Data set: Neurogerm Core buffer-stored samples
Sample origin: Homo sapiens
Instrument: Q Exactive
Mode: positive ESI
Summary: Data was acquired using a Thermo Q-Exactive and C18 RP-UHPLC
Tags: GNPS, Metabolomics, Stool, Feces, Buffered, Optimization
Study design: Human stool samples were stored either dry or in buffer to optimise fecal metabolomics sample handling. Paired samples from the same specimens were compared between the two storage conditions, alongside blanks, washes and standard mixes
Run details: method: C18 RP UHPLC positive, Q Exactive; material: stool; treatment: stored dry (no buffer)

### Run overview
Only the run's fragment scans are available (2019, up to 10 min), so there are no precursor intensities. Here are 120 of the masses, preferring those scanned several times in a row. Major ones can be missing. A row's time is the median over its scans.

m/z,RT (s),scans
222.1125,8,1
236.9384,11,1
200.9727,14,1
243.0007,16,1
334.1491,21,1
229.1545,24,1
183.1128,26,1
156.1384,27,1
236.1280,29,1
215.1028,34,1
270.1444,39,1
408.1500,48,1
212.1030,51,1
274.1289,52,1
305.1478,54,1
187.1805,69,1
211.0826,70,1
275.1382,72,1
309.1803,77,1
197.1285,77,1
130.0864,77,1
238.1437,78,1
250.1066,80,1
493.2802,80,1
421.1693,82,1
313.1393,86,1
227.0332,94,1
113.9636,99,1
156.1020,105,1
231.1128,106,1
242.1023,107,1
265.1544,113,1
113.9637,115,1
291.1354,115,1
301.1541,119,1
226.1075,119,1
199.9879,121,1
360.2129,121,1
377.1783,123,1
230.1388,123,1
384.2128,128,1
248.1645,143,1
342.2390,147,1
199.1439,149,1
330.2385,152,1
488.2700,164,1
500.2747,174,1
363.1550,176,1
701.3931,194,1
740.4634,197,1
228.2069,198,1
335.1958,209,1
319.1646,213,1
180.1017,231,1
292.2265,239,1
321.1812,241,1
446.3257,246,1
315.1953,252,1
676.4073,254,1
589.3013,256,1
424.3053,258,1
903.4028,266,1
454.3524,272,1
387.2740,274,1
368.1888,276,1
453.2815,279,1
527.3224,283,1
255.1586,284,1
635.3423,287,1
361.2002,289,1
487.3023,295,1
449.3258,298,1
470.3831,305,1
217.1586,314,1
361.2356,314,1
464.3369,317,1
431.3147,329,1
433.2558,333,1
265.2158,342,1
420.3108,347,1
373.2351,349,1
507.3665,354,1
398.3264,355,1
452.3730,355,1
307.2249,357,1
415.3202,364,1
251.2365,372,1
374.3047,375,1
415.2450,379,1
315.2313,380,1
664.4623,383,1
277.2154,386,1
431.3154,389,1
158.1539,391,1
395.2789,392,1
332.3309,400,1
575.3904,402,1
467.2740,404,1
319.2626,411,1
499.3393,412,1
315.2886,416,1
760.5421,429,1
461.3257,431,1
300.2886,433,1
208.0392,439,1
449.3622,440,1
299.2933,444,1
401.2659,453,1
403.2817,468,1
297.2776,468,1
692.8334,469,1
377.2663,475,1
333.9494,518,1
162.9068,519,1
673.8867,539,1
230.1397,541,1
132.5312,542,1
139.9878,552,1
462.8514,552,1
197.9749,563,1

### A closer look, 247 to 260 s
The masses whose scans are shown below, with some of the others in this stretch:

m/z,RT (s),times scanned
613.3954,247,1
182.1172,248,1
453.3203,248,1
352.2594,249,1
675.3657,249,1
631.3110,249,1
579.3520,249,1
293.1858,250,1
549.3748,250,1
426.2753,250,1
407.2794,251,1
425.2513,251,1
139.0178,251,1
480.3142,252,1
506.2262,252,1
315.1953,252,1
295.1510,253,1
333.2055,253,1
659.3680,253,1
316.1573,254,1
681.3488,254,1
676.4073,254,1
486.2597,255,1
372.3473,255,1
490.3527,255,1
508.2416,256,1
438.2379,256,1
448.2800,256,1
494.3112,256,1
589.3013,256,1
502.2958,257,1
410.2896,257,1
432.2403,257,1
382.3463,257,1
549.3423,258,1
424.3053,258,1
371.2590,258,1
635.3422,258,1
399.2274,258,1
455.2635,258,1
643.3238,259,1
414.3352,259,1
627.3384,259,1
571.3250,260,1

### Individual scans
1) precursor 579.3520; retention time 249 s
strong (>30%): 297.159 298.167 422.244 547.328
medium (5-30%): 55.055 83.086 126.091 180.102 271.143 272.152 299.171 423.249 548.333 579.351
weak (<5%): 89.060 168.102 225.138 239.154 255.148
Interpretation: Best ion formula, uncertain: C33H47N4O5+.
Peaks: m/z 55.055 C4H7+; m/z 83.086 C6H11+; m/z 126.091 C7H12NO+; m/z 180.102 C10H14NO2+; m/z 225.138 C15H17N2+; m/z 271.143 C16H19N2O2+; m/z 272.152 C16H20N2O2+•; m/z 297.159 C18H21N2O2+; m/z 298.167 C15H24NO5+; m/z 422.244 C25H32N3O3+ (loss of C8H15NO2); m/z 547.328 C32H43N4O4+ (loss of CH4O); m/z 579.351 C33H47N4O5+ precursor

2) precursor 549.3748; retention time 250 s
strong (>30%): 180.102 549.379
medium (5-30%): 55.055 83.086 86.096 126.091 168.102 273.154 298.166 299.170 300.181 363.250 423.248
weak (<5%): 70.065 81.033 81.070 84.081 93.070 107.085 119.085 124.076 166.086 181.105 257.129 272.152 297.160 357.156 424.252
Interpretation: By mass alone: 119.085 C9H11+, 107.085 C8H11+, 86.096 C5H12N+, 84.081 C5H10N+, 83.086 C6H11+, 81.070 C6H9+, 70.065 C4H8N+, 55.055 C4H7+. Formula candidates: C27H53N2O9+ 0.29.

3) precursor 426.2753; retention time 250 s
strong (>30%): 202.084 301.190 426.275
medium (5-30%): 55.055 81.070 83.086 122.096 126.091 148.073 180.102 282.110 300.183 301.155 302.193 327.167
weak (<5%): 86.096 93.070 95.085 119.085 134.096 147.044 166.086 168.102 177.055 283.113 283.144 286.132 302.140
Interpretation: By mass alone: 122.096 C8H12N+, 119.085 C9H11+, 83.086 C6H11+, 81.070 C6H9+, 55.055 C4H7+.

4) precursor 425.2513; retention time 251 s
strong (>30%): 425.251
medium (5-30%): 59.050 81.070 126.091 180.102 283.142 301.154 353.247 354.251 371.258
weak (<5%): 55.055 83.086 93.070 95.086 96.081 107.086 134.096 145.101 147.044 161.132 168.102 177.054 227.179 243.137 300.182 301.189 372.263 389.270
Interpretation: By mass alone: 161.132 C12H17+, 145.101 C11H13+, 134.096 C9H12N+, 107.086 C8H11+, 96.081 C6H10N+, 95.086 C7H11+, 93.070 C7H9+, 83.086 C6H11+, 81.070 C6H9+, 59.050 C3H7O+, 55.055 C4H7+.

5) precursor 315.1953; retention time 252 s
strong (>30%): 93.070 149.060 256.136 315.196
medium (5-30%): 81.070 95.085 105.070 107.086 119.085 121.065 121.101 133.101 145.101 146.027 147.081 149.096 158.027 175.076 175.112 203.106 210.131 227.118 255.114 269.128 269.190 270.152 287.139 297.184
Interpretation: Composition C20H27O3+; not identified further.
Peaks: m/z 81.070 C6H9+; m/z 93.070 C7H9+; m/z 95.085 C7H11+; m/z 105.070 C8H9+; m/z 107.086 C8H11+; m/z 119.085 C9H11+ (loss of C11H16O3); m/z 121.065 C8H9O+ (loss of C12H18O2); m/z 121.101 C9H13+ (loss of C11H14O3); m/z 133.101 C10H13+ (loss of C10H14O3); m/z 145.101 C11H13+ (loss of C9H14O3); m/z 147.081 C10H11O+ (loss of C10H16O2); m/z 149.060 C9H9O2+ (loss of C11H18O); m/z 149.096 C10H13O+ (loss of C10H14O2); m/z 175.076 C11H11O2+ (loss of C9H16O); m/z 175.112 C12H15O+ (loss of C8H12O2); m/z 203.106 C13H15O2+ (loss of C7H12O); m/z 269.190 C19H25O+ (loss of CH2O2); m/z 297.184 C20H25O2+ (loss of H2O); m/z 315.196 C20H27O3+ precursor

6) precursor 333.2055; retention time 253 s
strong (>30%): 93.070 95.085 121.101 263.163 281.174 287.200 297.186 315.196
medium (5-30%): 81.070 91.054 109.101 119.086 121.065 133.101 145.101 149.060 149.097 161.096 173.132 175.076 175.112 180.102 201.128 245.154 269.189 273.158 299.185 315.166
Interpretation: Composition C20H29O4+; not identified further.
Structure candidates for C20H28O4 [M+H]+, most likely first: 7% CC1CCC2(CO)C(C(=O)O)=CCCC2C1(C)CCc1ccoc1; 6% CC1CC(O)C2(C)C(C(=O)O)=CCCC2C1(C)CCc1ccoc1; 87% other
Peaks: m/z 81.070 C6H9+; m/z 91.054 C7H7+; m/z 93.070 C7H9+; m/z 95.085 C7H11+; m/z 109.101 C8H13+; m/z 119.086 C9H11+; m/z 121.065 C8H9O+; m/z 121.101 C9H13+; m/z 133.101 C10H13+; m/z 145.101 C11H13+ (loss of C9H16O4); m/z 149.060 C9H9O2+ (loss of C11H20O2); m/z 149.097 C10H13O+ (loss of C10H16O3); m/z 161.096 C11H13O+ (loss of C9H16O3); m/z 173.132 C13H17+ (loss of C7H12O4); m/z 175.076 C11H11O2+ (loss of C9H18O2); m/z 175.112 C12H15O+ (loss of C8H14O3); m/z 201.128 C14H17O+ (loss of C6H12O3); m/z 245.154 C16H21O2+ (loss of C4H8O2); m/z 263.163 C16H23O3+ (loss of C4H6O); m/z 269.189 C19H25O+ (loss of CH2O2 + H2O); m/z 281.174 C16H25O4+ (loss of C4H4); m/z 287.200 C19H27O2+ (loss of CH2O2); m/z 297.186 C20H25O2+ (loss of 2 H2O); m/z 315.196 C20H27O3+ (loss of H2O)

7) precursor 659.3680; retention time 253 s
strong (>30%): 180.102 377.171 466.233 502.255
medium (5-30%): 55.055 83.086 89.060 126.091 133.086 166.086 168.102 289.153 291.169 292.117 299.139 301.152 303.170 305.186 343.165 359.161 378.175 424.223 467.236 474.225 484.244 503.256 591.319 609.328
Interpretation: By mass alone: 133.086 C6H13O3+, 89.060 C4H9O2+, 83.086 C6H11+, 55.055 C4H7+.

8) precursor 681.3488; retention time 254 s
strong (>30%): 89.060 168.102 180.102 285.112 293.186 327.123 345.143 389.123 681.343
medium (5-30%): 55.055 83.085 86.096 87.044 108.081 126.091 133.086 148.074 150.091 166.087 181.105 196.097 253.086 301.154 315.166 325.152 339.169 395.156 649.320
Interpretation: By mass alone: 166.087 C9H12NO2+, 108.081 C7H10N+, 89.060 C4H9O2+, 87.044 C4H7O2+, 86.096 C5H12N+, 83.085 C6H11+, 55.055 C4H7+.

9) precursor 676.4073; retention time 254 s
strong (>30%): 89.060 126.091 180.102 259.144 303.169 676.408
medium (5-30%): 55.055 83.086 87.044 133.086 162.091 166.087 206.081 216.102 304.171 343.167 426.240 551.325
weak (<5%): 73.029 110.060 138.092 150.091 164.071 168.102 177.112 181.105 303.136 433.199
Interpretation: By mass alone: 138.092 C8H12NO+, 126.091 C7H12NO+, 110.060 C6H8NO+, 89.060 C4H9O2+, 87.044 C4H7O2+, 83.086 C6H11+, 73.029 C3H5O2+, 55.055 C4H7+.

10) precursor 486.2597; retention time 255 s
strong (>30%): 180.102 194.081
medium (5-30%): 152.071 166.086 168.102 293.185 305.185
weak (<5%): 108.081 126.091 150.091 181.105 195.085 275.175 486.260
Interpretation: Likely formula C26H35N3O6 ([M+H]+, ion C26H36N3O6+).
Structure candidates for C26H35N3O6 [M+H]+, most likely first: 12% CCC1C(=O)NC(Cc2[nH]c(Cc3[nH]c(C=O)c(C)c3CCC(=O)O)c(CCC(=O)O)c2C)C1C (in silico); 88% other
Peaks: m/z 152.071 C8H10NO2+; m/z 166.086 C9H12NO2+; m/z 168.102 C9H14NO2+; m/z 180.102 C10H14NO2+; m/z 194.081 C10H12NO3+; m/z 293.185 C16H25N2O3+ (loss of C10H11NO3); m/z 305.185 C17H25N2O3+ (loss of C9H11NO3); m/z 486.260 C26H36N3O6+ precursor

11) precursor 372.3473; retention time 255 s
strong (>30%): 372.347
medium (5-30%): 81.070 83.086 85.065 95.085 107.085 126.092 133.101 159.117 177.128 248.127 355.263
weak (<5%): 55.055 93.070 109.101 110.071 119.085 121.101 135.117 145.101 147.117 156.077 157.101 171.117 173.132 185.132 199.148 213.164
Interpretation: Best ion formula, uncertain: C22H46NO3+.
Peaks: m/z 55.055 C4H7+; m/z 81.070 C6H9+; m/z 83.086 C6H11+; m/z 85.065 C5H9O+; m/z 93.070 C7H9+; m/z 95.085 C7H11+; m/z 107.085 C8H11+; m/z 109.101 C8H13+; m/z 119.085 C9H11+; m/z 121.101 C9H13+; m/z 126.092 C7H12NO+; m/z 133.101 C10H13+; m/z 135.117 C10H15+; m/z 145.101 C11H13+; m/z 147.117 C11H15+; m/z 159.117 C12H15+; m/z 173.132 C13H17+; m/z 177.128 C12H17O+; m/z 372.347 C22H46NO3+ precursor

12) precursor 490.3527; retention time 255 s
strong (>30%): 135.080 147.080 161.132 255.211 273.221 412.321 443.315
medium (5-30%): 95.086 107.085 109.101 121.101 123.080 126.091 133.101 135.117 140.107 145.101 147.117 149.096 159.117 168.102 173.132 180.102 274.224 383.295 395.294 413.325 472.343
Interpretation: Composition C29H48NO5+; not identified further. Likely class: Steroids and steroid derivatives.
Peaks: m/z 95.086 C7H11+; m/z 107.085 C8H11+; m/z 109.101 C8H13+; m/z 121.101 C9H13+; m/z 123.080 C8H11O+; m/z 126.091 C7H12NO+; m/z 133.101 C10H13+; m/z 135.080 C9H11O+; m/z 135.117 C10H15+; m/z 140.107 C8H14NO+; m/z 145.101 C11H13+; m/z 147.080 C10H11O+; m/z 147.117 C11H15+; m/z 149.096 C10H13O+; m/z 159.117 C12H15+; m/z 161.132 C12H17+; m/z 168.102 C9H14NO2+; m/z 173.132 C13H17+; m/z 180.102 C10H14NO2+; m/z 255.211 C19H27+; m/z 273.221 C19H29O+; m/z 383.295 C26H39O2+ (loss of C3H9NO3); m/z 395.294 C27H39O2+; m/z 412.321 C27H42NO2+ (loss of C2H6O3); m/z 443.315 C28H43O4+ (loss of CH5NO); m/z 472.343 C29H46NO4+ (loss of H2O)

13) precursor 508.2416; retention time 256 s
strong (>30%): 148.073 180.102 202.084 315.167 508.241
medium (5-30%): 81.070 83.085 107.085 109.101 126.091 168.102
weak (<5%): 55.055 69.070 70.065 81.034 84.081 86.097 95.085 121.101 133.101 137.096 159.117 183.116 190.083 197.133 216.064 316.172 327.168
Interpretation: Appears at about the same time as scan 10, and the two masses fit one molecule, C26H35N3O6, as [M+H]+ there and [M+Na]+ here. The ion is then C26H35N3NaO6+.
Peaks: m/z 55.055 C4H7+; m/z 70.065 C4H8N+; m/z 81.034 C5H5O+; m/z 81.070 C6H9+; m/z 83.085 C6H11+; m/z 84.081 C5H10N+; m/z 95.085 C7H11+; m/z 107.085 C8H11+; m/z 109.101 C8H13+; m/z 121.101 C9H13+; m/z 126.091 C7H12NO+; m/z 148.073 C7H11NNaO+; m/z 168.102 C9H14NO2+; m/z 180.102 C10H14NO2+; m/z 202.084 C10H13NNaO2+; m/z 315.167 C16H24N2NaO3+ (loss of C10H11NO3); m/z 327.168 C17H24N2NaO3+ (loss of C9H11NO3); m/z 508.241 C26H35N3NaO6+ precursor

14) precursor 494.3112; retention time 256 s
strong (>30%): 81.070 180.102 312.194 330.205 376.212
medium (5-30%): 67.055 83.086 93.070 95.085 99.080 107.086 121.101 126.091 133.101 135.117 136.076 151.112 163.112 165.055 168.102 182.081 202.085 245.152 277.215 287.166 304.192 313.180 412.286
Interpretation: Likely formula C27H43NO7 ([M+H]+, ion C27H44NO7+). A better scan would help confirm this.
Peaks: m/z 67.055 C5H7+; m/z 81.070 C6H9+; m/z 83.086 C6H11+; m/z 93.070 C7H9+; m/z 95.085 C7H11+; m/z 99.080 C6H11O+; m/z 107.086 C8H11+; m/z 121.101 C9H13+; m/z 126.091 C7H12NO+; m/z 133.101 C10H13+; m/z 135.117 C10H15+; m/z 136.076 C8H10NO+; m/z 151.112 C10H15O+; m/z 163.112 C11H15O+; m/z 165.055 C9H9O3+; m/z 168.102 C9H14NO2+; m/z 180.102 C10H14NO2+; m/z 182.081 C9H12NO3+; m/z 245.152 C16H21O2+; m/z 277.215 C18H29O2+; m/z 287.166 C18H23O3+; m/z 304.192 C18H26NO3+ (loss of C9H18O4); m/z 312.194 C17H28O5+•; m/z 330.205 C20H28NO3+ (loss of C7H16O4); m/z 376.212 C21H30NO5+ (loss of C6H14O2); m/z 412.286 C26H38NO3+

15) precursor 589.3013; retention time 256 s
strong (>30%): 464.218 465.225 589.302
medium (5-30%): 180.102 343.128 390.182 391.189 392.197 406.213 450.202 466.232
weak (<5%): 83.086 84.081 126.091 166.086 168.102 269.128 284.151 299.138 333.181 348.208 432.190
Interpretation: Likely formula C33H40N4O6 ([M+H]+, ion C33H41N4O6+). Likely class: Tetrapyrroles and derivatives.
Structure candidates for C33H40N4O6 [M+H]+, most likely first: 14% CCC1=C(C)C(=CC2=NC(=Cc3[nH]c(CC4NC(=O)C(C)=C4CC)c(C)c3CCC(=O)O)C(CCC(=O)O)=C2C)NC1=O (in silico); 86% other
Peaks: m/z 83.086 C6H11+; m/z 126.091 C7H12NO+; m/z 180.102 C10H14NO2+; m/z 269.128 C16H17N2O2+; m/z 343.128 C18H19N2O5+; m/z 390.182 C23H24N3O3+ (loss of C10H17NO3); m/z 391.189 C25H27O4+ (loss of C8H14N4O2); m/z 392.197 C23H26N3O3+ (loss of C10H15NO3); m/z 406.213 C24H28N3O3+ (loss of C9H13NO3); m/z 432.190 C25H26N3O4+ (loss of C8H15NO2); m/z 450.202 C25H28N3O5+ (loss of C8H13NO); m/z 464.218 C26H30N3O5+ (loss of C7H11NO); m/z 465.225 C28H33O6+ (loss of C5H8N4); m/z 466.232 C26H32N3O5+ (loss of C7H9NO); m/z 589.302 C33H41N4O6+ precursor

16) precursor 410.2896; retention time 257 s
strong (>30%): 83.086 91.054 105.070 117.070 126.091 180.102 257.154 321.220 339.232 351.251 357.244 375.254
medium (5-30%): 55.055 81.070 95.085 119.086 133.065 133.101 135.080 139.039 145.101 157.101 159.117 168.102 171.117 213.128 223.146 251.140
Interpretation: Composition C23H40NO5+; not identified further.
Peaks: m/z 55.055 C4H7+; m/z 81.070 C6H9+; m/z 83.086 C6H11+; m/z 91.054 C7H7+; m/z 95.085 C7H11+; m/z 105.070 C8H9+; m/z 117.070 C9H9+; m/z 119.086 C9H11+; m/z 133.065 C9H9O+; m/z 133.101 C10H13+; m/z 135.080 C9H11O+; m/z 139.039 C7H7O3+; m/z 145.101 C11H13+; m/z 157.101 C12H13+; m/z 159.117 C12H15+; m/z 168.102 C9H14NO2+; m/z 171.117 C13H15+; m/z 180.102 C10H14NO2+; m/z 213.128 C15H17O+; m/z 321.220 C23H29O+; m/z 339.232 C23H31O2+; m/z 351.251 C21H35O4+ (loss of C2H5NO); m/z 357.244 C23H33O3+ (loss of 2 H2O + NH3); m/z 375.254 C23H35O4+ (loss of H2O + NH3)

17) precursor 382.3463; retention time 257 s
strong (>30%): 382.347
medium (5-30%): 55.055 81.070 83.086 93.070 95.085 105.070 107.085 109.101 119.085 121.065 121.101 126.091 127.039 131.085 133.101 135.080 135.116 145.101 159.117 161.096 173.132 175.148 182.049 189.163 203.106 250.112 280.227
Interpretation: By mass alone: 173.132 C13H17+, 159.117 C12H15+, 145.101 C11H13+, 135.116 C10H15+, 133.101 C10H13+, 131.085 C10H11+, 121.101 C9H13+, 119.085 C9H11+, 109.101 C8H13+, 107.085 C8H11+, 105.070 C8H9+, 95.085 C7H11+, 93.070 C7H9+, 83.086 C6H11+, 81.070 C6H9+, 55.055 C4H7+.

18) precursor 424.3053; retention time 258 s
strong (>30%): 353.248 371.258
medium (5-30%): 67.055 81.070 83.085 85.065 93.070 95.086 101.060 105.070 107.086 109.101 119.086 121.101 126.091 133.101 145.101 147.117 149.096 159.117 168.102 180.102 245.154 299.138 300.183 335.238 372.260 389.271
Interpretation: Composition C24H42NO5+; not identified further. Likely class: Steroids and steroid derivatives.
Peaks: m/z 67.055 C5H7+; m/z 81.070 C6H9+; m/z 83.085 C6H11+; m/z 85.065 C5H9O+; m/z 93.070 C7H9+; m/z 95.086 C7H11+; m/z 101.060 C5H9O2+; m/z 105.070 C8H9+; m/z 107.086 C8H11+; m/z 109.101 C8H13+; m/z 119.086 C9H11+; m/z 121.101 C9H13+; m/z 133.101 C10H13+; m/z 145.101 C11H13+; m/z 147.117 C11H15+; m/z 149.096 C10H13O+; m/z 159.117 C12H15+; m/z 168.102 C9H14NO2+; m/z 180.102 C10H14NO2+; m/z 335.238 C24H31O+; m/z 353.248 C24H33O2+; m/z 371.258 C24H35O3+ (loss of 2 H2O + NH3); m/z 389.271 C24H37O4+ (loss of H2O + NH3)

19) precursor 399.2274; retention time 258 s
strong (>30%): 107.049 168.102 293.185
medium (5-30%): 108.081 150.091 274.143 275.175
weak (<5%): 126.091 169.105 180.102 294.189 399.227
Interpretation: Likely formula C23H30N2O4 ([M+H]+, ion C23H31N2O4+).
Peaks: m/z 107.049 C7H7O+; m/z 108.081 C7H10N+; m/z 150.091 C9H12NO+; m/z 168.102 C9H14NO2+; m/z 274.143 C16H20NO3+ (loss of C7H11NO); m/z 275.175 C16H23N2O2+ (loss of C7H8O2); m/z 293.185 C16H25N2O3+ (loss of C7H6O); m/z 399.227 C23H31N2O4+ precursor

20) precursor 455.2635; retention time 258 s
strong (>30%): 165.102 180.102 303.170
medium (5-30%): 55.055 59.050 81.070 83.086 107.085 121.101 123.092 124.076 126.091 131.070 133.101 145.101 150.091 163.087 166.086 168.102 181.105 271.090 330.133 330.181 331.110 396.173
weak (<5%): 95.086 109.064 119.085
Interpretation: Likely formula C25H34N4O4 ([M+H]+, ion C25H35N4O4+).
Peaks: m/z 55.055 C4H7+; m/z 59.050 C3H7O+; m/z 81.070 C6H9+; m/z 83.086 C6H11+; m/z 95.086 C7H11+; m/z 107.085 C8H11+; m/z 109.064 C7H9O+; m/z 121.101 C9H13+; m/z 123.092 C7H11N2+; m/z 124.076 C7H10NO+; m/z 126.091 C7H12NO+; m/z 131.070 C6H11O3+; m/z 133.101 C10H13+; m/z 145.101 C11H13+; m/z 150.091 C9H12NO+; m/z 163.087 C9H11N2O+; m/z 165.102 C9H13N2O+; m/z 166.086 C9H12NO2+; m/z 168.102 C9H14NO2+; m/z 180.102 C10H14NO2+; m/z 303.170 C17H23N2O3+ (loss of C8H12N2O); m/z 330.181 C18H24N3O3+ (loss of C7H11NO)

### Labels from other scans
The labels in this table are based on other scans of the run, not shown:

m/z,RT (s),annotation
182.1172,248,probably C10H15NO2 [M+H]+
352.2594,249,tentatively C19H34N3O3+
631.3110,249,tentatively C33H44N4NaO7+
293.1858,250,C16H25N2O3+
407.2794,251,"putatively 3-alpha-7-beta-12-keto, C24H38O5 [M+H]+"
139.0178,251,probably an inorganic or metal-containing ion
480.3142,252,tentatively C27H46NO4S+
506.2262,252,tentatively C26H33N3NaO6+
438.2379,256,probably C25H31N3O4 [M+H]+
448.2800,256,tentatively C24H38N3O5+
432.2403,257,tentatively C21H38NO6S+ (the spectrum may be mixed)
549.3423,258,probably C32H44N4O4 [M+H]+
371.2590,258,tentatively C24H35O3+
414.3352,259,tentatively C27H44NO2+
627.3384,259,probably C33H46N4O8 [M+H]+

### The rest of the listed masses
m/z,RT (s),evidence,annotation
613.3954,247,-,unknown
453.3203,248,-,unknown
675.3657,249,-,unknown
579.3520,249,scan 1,tentatively C33H47N4O5+
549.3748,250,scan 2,unknown
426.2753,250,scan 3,unknown
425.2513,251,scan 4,unknown
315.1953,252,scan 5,C20H27O3+
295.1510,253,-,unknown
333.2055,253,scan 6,C20H29O4+
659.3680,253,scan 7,unknown
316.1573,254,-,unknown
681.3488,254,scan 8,unknown
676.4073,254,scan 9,unknown
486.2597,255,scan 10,probably C26H35N3O6 [M+H]+
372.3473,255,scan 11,tentatively C22H46NO3+
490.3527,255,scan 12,C29H48NO5+
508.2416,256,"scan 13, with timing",probably [M+Na]+ of the molecule that gives 486.2597 (C26H35N3O6)
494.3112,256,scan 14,probably C27H43NO7 [M+H]+
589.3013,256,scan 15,probably C33H40N4O6 [M+H]+
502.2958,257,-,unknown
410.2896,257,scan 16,C23H40NO5+
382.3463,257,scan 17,unknown
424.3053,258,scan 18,C24H42NO5+
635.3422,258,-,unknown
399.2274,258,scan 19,probably C23H30N2O4 [M+H]+
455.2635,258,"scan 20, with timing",probably [M+NH4]+ of the molecule that gives 438.2379 (C25H31N3O4)
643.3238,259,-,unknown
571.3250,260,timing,probably [M+Na]+ of the molecule that gives 549.3423 (C32H44N4O4)

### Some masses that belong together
- At 255 s, 2 masses probably come from one molecule, C26H35N3O6: 486.2597 [M+H]+ and 508.2416 [M+Na]+.
- At 256 s, 2 masses probably come from one molecule, C25H31N3O4: 438.2379 [M+H]+ and 455.2635 [M+NH4]+.
- At 258 s, 2 masses probably come from one molecule, C32H44N4O4: 549.3423 [M+H]+ and 571.3250 [M+Na]+.